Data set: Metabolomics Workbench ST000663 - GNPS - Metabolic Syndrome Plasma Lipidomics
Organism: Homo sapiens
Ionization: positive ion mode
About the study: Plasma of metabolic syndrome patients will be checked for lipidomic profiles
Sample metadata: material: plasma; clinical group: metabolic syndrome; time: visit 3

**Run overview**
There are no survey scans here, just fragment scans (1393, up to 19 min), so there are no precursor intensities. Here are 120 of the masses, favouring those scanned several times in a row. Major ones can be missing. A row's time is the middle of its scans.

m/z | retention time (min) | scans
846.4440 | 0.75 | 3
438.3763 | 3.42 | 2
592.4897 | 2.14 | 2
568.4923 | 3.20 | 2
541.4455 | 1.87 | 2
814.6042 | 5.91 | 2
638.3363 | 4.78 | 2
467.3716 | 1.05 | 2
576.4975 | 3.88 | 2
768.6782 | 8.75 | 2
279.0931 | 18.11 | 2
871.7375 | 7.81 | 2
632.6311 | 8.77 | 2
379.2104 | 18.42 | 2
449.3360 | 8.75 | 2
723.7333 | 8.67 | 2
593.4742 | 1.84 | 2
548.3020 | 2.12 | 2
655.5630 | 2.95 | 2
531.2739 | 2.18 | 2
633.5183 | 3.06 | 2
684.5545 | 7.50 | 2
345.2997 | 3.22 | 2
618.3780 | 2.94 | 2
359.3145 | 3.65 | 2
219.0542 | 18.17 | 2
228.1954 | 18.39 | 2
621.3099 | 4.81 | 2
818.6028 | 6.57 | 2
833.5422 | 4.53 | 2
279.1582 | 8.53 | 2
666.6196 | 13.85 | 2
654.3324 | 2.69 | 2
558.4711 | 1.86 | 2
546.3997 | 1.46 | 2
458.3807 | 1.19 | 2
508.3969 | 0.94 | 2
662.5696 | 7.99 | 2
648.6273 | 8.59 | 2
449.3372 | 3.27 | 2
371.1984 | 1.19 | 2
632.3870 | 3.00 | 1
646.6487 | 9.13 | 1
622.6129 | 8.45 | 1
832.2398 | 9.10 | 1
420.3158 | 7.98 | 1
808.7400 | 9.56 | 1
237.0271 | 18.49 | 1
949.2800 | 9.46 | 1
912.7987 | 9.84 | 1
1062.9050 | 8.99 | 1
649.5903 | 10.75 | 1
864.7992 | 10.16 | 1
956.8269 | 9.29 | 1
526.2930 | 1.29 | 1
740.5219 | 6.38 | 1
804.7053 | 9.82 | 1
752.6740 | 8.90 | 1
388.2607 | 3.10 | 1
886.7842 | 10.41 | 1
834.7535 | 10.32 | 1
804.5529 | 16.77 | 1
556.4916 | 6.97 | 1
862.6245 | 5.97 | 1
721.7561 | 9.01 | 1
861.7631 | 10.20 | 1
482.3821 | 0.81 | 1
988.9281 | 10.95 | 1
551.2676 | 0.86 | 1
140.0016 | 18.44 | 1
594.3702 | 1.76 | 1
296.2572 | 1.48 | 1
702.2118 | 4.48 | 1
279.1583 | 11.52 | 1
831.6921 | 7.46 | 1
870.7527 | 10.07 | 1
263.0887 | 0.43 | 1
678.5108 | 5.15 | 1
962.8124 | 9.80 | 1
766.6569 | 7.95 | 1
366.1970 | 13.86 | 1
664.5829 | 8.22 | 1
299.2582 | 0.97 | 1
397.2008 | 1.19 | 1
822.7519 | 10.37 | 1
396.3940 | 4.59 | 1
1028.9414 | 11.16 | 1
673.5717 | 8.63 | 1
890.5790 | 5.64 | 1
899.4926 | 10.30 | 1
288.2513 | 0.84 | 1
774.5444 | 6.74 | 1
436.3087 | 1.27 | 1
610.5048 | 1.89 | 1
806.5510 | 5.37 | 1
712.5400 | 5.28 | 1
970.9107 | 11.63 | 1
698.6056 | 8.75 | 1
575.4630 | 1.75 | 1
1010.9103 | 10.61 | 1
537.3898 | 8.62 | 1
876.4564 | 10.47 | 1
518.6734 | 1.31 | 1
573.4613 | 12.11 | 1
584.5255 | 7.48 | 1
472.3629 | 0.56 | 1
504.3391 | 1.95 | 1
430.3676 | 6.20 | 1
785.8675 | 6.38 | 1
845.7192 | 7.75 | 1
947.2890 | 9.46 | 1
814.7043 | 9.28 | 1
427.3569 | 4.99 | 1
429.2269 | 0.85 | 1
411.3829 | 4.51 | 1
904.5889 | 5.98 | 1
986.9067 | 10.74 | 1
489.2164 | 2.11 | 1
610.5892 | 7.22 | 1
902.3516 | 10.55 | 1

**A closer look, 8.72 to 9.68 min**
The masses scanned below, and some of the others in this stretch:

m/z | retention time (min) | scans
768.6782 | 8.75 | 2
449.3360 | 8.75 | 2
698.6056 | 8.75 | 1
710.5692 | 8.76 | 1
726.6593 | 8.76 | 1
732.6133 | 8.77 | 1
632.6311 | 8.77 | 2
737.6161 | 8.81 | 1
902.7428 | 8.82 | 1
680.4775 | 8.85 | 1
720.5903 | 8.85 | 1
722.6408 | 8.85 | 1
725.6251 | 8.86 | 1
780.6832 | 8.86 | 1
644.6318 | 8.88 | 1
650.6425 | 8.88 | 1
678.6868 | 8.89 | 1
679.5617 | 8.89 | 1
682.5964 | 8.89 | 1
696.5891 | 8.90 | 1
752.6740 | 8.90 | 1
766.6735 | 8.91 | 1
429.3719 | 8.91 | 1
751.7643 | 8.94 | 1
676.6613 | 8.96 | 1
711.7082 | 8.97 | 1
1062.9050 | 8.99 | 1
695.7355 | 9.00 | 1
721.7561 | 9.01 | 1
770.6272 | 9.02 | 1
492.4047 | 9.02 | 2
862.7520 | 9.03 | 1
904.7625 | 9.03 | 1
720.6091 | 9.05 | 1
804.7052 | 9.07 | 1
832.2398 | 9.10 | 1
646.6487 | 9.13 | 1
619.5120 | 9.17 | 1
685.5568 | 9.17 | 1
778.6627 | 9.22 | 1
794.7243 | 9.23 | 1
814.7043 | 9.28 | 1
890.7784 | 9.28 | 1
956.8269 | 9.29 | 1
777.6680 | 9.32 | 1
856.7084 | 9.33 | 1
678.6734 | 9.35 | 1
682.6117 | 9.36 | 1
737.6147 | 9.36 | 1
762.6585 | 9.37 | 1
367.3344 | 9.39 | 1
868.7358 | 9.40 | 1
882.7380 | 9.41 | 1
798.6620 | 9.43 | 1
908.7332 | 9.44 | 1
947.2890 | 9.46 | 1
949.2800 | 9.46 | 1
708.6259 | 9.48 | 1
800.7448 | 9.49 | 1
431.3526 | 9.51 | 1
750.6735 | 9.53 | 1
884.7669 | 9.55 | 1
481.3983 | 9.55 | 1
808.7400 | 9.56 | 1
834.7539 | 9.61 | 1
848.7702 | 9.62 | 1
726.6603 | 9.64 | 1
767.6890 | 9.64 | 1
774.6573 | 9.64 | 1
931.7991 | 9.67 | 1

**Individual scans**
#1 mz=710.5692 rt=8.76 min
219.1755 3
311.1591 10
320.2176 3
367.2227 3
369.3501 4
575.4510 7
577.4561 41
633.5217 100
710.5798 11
Candidate ion formulas, none certain: C38H81NO8P+, score 0.27.

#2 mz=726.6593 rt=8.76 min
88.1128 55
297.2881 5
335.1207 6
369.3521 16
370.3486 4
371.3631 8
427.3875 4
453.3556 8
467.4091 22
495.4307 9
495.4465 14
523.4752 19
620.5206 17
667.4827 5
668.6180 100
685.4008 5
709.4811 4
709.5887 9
Tentative composition C44H88NO6+.
Peaks:
- 668.6180 C41H82NO5+ (C3H6O lost)
- 523.4752 C33H63O4+
- 467.4091 C29H55O4+
- 370.3486 C26H44N+
- 369.3521 C27H45+

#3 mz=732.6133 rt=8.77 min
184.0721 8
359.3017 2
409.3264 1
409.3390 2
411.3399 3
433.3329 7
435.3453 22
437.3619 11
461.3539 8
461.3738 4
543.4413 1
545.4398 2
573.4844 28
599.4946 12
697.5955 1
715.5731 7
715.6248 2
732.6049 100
Precursor ion composition C45H82NO6+; no structure assigned.
Peaks:
- 599.4946 C38H65NO4+•
- 573.4844 C37H65O4+ (C8H17NO2 lost)
- 543.4413 C35H59O4+ (C10H23NO2 lost)
- 437.3619 C27H49O4+
- 435.3453 C27H47O4+
- 433.3329 C27H45O4+

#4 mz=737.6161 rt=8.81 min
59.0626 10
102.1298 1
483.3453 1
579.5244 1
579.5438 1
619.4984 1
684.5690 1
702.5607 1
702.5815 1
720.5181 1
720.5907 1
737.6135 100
Tentative composition C47H81N2O4+. Another ion of the same compound would help confirm this.

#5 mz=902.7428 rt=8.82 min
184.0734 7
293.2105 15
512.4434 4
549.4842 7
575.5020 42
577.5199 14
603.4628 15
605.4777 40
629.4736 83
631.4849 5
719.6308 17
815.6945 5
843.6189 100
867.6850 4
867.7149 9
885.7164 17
The ion is C55H100NO8+.
Peaks:
- 885.7164 C55H97O8+ (NH3 lost)
- 629.4736 C39H65O6+
- 605.4777 C37H65O6+
- 603.4628 C37H63O6+
- 577.5199 C37H69O4+
- 575.5020 C37H67O4+
- 549.4842 C35H65O4+
- 293.2105 C18H29O3+

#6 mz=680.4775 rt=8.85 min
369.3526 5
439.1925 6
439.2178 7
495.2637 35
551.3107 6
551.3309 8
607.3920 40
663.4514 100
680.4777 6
[M+NH4]+ of C42H63O4P; probably Tris(2,4-di-tert-butylphenyl)phosphate, CC(C)(C)c1ccc(OP(=O)(Oc2ccc(C(C)(C)C)cc2C(C)(C)C)Oc2ccc(C(C)(C)C)cc2C(C)(C)C)c(C(C)(C)C)c1 or a near isomer. Class: Organic phosphoric acids and derivatives.
Peaks:
- 680.4777 precursor
- 663.4514 C42H64O4P+ (NH3 lost)
- 607.3920 C38H56O4P+ (C4H11N lost)
- 551.3309 C34H48O4P+ (C8H19N lost)
- 495.2637 C30H40O4P+ (C12H27N lost)
- 369.3526 C27H45+
Ranked candidates for C42H63O4P [M+NH4]+:
- Tris(2,4-di-tert-butylphenyl)phosphate, CC(C)(C)c1ccc(OP(=O)(Oc2ccc(C(C)(C)C)cc2C(C)(C)C)Oc2ccc(C(C)(C)C)cc2C(C)(C)C)c(C(C)(C)C)c1 (38%)
- tris(3,5-ditert-butylphenyl) phosphate, CC(C)(C)c1cc(OP(=O)(Oc2cc(C(C)(C)C)cc(C(C)(C)C)c2)Oc2cc(C(C)(C)C)cc(C(C)(C)C)c2)cc(C(C)(C)C)c1 (4%)
- not listed (58%)

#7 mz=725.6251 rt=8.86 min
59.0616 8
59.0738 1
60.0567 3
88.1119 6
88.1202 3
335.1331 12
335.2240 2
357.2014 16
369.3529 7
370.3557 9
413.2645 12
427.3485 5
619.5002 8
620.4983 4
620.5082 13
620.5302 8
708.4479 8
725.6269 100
Fragments with one fitting formula: 88.1119 C5H14N+, 59.0616 C2H7N2+.

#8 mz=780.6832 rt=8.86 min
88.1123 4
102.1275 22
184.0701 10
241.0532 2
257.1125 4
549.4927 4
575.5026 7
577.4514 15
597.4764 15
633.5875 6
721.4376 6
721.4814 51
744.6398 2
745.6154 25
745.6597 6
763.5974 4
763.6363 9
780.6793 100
Fragments with one fitting formula: 102.1275 C6H16N+, 88.1123 C5H14N+.

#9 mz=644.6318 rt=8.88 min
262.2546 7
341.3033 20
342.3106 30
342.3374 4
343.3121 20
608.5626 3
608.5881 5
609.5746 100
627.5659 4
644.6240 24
Tentative composition C43H82NO2+. This scan alone may not settle the call. Much of the strong signal is not assigned to this ion.

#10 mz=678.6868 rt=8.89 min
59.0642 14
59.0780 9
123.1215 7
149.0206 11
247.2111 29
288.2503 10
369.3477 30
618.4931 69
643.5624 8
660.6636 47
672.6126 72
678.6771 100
Likely inorganic or metal-containing ion. This scan alone may not settle the call.

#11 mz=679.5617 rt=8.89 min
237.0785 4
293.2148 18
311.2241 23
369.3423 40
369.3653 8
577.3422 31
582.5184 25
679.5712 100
Tentative composition C45H75O4+. This scan alone may not settle the call.

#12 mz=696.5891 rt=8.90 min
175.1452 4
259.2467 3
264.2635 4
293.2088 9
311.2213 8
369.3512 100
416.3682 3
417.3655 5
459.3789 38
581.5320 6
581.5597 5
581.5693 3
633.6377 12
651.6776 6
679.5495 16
C45H78NO4+; most likely C45H74O4 as [M+NH4]+. No structure assigned. This scan alone may not settle the call.
Peaks:
- 581.5320 C40H69O2+ (C5H9NO2 lost)
- 369.3512 C27H45+
- 311.2213 C18H31O4+

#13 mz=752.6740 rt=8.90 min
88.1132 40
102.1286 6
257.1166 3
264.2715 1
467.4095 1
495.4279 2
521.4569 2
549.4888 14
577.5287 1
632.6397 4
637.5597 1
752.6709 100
Tentative composition C46H90NO6+.
Peaks:
- 752.6709 precursor
- 549.4888 C35H65O4+
- 521.4569 C33H61O4+

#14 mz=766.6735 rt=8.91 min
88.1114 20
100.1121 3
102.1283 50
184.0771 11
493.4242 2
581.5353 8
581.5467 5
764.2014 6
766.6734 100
Fragments with one fitting formula: 102.1283 C6H16N+, 100.1121 C6H14N+, 88.1114 C5H14N+.

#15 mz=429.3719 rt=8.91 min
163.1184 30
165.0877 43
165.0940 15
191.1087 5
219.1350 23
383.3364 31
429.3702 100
Tentative composition C29H49O2+.

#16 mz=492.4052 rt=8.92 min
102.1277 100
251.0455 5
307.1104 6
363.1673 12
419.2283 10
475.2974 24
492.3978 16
Tentative composition C30H54NO4+. This scan alone may not settle the call.

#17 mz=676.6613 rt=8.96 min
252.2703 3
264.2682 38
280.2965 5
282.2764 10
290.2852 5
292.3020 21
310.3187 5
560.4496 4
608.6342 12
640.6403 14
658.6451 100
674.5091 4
Level 3: Cer 44:2;O2 | C44H85NO3 | [M+H]+. Only the total of carbons and double bonds is known.
Peaks:
- 658.6451 C44H84NO2+ (H2O lost)
- 640.6403 C44H82NO+ (2 H2O lost)
- 608.6342 C40H82NO2+ (C4H4O lost)
- 292.3020 C20H38N+
- 290.2852 C20H36N+
- 264.2682 C18H34N+

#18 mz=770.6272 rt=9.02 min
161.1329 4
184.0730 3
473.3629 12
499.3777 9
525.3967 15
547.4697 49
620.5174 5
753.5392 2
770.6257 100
Tentative composition C48H84NO6+.
Peaks:
- 770.6257 precursor
- 547.4697 C35H63O4+
- 525.3967 C34H53O4+
- 499.3777 C32H51O4+
- 473.3629 C30H49O4+
- 161.1329 C12H17+

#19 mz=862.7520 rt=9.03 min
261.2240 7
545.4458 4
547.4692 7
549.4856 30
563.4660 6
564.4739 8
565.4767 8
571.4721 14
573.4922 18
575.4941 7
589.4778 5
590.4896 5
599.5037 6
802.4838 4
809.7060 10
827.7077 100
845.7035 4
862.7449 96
C53H100NO7+; most likely C53H96O7 as [M+NH4]+. No structure assigned.
Peaks:
- 862.7449 precursor
- 827.7077 C53H95O6+ (H2O + NH3 lost)
- 809.7060 C53H93O5+ (2 H2O + NH3 lost)
- 573.4922 C37H65O4+
- 563.4660 C35H63O5+
- 549.4856 C35H65O4+
- 547.4692 C35H63O4+

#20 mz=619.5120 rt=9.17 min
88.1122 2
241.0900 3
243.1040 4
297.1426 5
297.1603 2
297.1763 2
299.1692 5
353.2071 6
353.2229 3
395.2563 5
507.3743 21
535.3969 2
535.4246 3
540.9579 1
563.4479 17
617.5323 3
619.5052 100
Precursor loses C4H8 to 563.4479. Fragments with one fitting formula: 88.1122 C5H14N+.

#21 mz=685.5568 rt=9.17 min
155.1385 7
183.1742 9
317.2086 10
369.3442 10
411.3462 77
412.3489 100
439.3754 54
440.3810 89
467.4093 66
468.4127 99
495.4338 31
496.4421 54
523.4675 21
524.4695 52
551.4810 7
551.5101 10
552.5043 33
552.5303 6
Tentative composition C45H74NaO3+. Another ion of the same compound would help confirm this. Much of the strong signal is not assigned to this ion.

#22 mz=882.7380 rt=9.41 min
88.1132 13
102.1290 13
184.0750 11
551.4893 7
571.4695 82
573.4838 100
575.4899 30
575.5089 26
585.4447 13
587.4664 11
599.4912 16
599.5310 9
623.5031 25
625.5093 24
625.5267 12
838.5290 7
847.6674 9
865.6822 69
Fragments with one fitting formula: 102.1290 C6H16N+, 88.1132 C5H14N+.

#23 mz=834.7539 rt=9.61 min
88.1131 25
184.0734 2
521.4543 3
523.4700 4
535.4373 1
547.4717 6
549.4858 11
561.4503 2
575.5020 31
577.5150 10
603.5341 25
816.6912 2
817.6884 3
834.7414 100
The ion is C52H100NO6+.
Peaks:
- 603.5341 C39H71O4+
- 577.5150 C37H69O4+
- 575.5020 C37H67O4+
- 549.4858 C35H65O4+
- 547.4717 C35H63O4+
- 523.4700 C33H63O4+
- 521.4543 C33H61O4+

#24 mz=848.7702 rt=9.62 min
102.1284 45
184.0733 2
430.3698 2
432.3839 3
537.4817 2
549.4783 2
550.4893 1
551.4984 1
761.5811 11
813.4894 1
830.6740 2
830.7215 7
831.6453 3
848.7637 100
Tentative composition C53H102NO6+.
Peaks:
- 848.7637 precursor
- 432.3839 C28H50NO2+
- 430.3698 C28H48NO2+

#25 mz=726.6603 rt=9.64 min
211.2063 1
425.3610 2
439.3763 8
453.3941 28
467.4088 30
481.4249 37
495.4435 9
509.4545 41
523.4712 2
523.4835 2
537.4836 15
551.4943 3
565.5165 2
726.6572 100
[M+NH4]+ of TG 41:0, C44H84O6 (rule-based lipid annotation). Sum composition; the individual chains are not resolved.
Peaks:
- 726.6572 precursor
- 565.5165 C36H69O4+ (C8H19NO2 lost)
- 509.4545 C32H61O4+
- 495.4435 C31H59O4+
- 481.4249 C30H57O4+
- 467.4088 C29H55O4+
- 453.3941 C28H53O4+
- 439.3763 C27H51O4+
- 425.3610 C26H49O4+

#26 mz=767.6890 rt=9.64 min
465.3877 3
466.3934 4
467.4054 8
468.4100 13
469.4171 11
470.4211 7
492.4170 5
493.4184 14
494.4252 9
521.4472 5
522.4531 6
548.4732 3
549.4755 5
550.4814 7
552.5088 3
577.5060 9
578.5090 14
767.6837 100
Tentative composition C46H91N2O6+. Another ion of the same compound would help confirm this.
Peaks:
- 767.6837 precursor
- 577.5060 C36H67NO4+•
- 550.4814 C34H64NO4+
- 549.4755 C34H63NO4+•
- 522.4531 C32H60NO4+
- 521.4472 C32H59NO4+•
- 493.4184 C26H57N2O6+
- 470.4211 C28H56NO4+
- 465.3877 C24H53N2O6+

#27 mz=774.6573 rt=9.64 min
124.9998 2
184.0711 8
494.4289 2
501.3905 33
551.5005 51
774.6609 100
C48H88NO6+; most likely C48H84O6 as [M+NH4]+. No structure assigned.
Peaks:
- 774.6609 precursor
- 551.5005 C35H67O4+
- 501.3905 C32H53O4+

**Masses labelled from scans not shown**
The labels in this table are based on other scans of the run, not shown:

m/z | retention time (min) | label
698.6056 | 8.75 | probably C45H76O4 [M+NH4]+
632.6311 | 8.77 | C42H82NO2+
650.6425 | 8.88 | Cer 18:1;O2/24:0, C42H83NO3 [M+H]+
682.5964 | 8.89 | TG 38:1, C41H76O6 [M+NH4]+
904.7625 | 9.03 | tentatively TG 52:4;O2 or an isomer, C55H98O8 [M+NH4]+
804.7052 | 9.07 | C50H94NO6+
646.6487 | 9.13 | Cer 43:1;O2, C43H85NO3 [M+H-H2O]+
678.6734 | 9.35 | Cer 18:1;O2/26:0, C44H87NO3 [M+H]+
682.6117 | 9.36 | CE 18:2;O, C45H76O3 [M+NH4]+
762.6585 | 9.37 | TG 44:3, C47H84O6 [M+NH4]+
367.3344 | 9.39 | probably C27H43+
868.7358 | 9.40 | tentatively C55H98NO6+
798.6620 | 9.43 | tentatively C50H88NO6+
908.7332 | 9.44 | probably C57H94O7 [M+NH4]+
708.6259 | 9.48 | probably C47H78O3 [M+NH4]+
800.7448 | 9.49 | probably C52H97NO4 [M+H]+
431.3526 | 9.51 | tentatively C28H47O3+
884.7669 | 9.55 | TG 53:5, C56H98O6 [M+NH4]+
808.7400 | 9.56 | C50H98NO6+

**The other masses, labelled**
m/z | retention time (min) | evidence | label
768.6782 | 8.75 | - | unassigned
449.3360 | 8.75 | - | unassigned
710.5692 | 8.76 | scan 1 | unassigned
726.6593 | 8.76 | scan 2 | tentatively C44H88NO6+
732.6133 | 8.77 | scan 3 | C45H82NO6+
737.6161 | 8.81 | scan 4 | tentatively C47H81N2O4+
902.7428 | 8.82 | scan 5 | C55H100NO8+
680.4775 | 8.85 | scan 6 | likely Tris(2,4-di-tert-butylphenyl)phosphate or an isomer, C42H63O4P [M+NH4]+, usually a lab contaminant
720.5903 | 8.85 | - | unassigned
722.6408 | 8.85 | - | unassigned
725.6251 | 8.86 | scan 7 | unassigned
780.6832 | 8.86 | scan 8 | unassigned
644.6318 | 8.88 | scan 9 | tentatively C43H82NO2+ (the spectrum may be mixed)
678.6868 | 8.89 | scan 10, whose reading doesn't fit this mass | unassigned
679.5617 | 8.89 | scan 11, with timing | probably [M+H]+ of the molecule that gives 696.5891 (C45H74O4)
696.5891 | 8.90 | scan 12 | probably C45H74O4 [M+NH4]+
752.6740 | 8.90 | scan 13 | tentatively C46H90NO6+
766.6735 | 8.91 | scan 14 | unassigned
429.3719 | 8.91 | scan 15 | tentatively C29H49O2+
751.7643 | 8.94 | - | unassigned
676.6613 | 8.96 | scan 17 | Cer 44:2;O2, C44H85NO3 [M+H]+
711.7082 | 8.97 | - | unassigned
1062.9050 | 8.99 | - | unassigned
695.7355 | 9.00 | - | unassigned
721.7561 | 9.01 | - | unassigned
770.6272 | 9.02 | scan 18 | tentatively C48H84NO6+
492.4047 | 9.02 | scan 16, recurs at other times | tentatively C30H54NO4+ (perhaps background, or a peak's tail)
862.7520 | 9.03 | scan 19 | probably C53H96O7 [M+NH4]+
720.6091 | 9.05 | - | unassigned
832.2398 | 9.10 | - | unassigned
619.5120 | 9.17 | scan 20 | unassigned
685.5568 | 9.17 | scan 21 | tentatively C45H74NaO3+ (the spectrum may be mixed)
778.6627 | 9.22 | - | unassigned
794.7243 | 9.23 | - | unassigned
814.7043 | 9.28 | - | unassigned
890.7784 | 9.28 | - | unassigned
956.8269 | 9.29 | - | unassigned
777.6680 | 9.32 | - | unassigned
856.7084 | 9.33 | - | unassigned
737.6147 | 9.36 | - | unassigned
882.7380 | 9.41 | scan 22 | unassigned
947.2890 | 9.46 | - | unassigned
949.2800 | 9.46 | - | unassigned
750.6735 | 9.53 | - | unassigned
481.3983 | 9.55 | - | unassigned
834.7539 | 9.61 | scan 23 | C52H100NO6+
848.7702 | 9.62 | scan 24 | tentatively C53H102NO6+
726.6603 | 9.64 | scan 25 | TG 41:0, C44H84O6 [M+NH4]+
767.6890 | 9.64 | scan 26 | tentatively C46H91N2O6+
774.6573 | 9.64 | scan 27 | probably C48H84O6 [M+NH4]+
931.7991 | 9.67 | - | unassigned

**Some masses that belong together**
- At 8.90 min, 2 masses probably come from one molecule, C45H74O4: 696.5891 [M+NH4]+ and 679.5617 [M+H]+.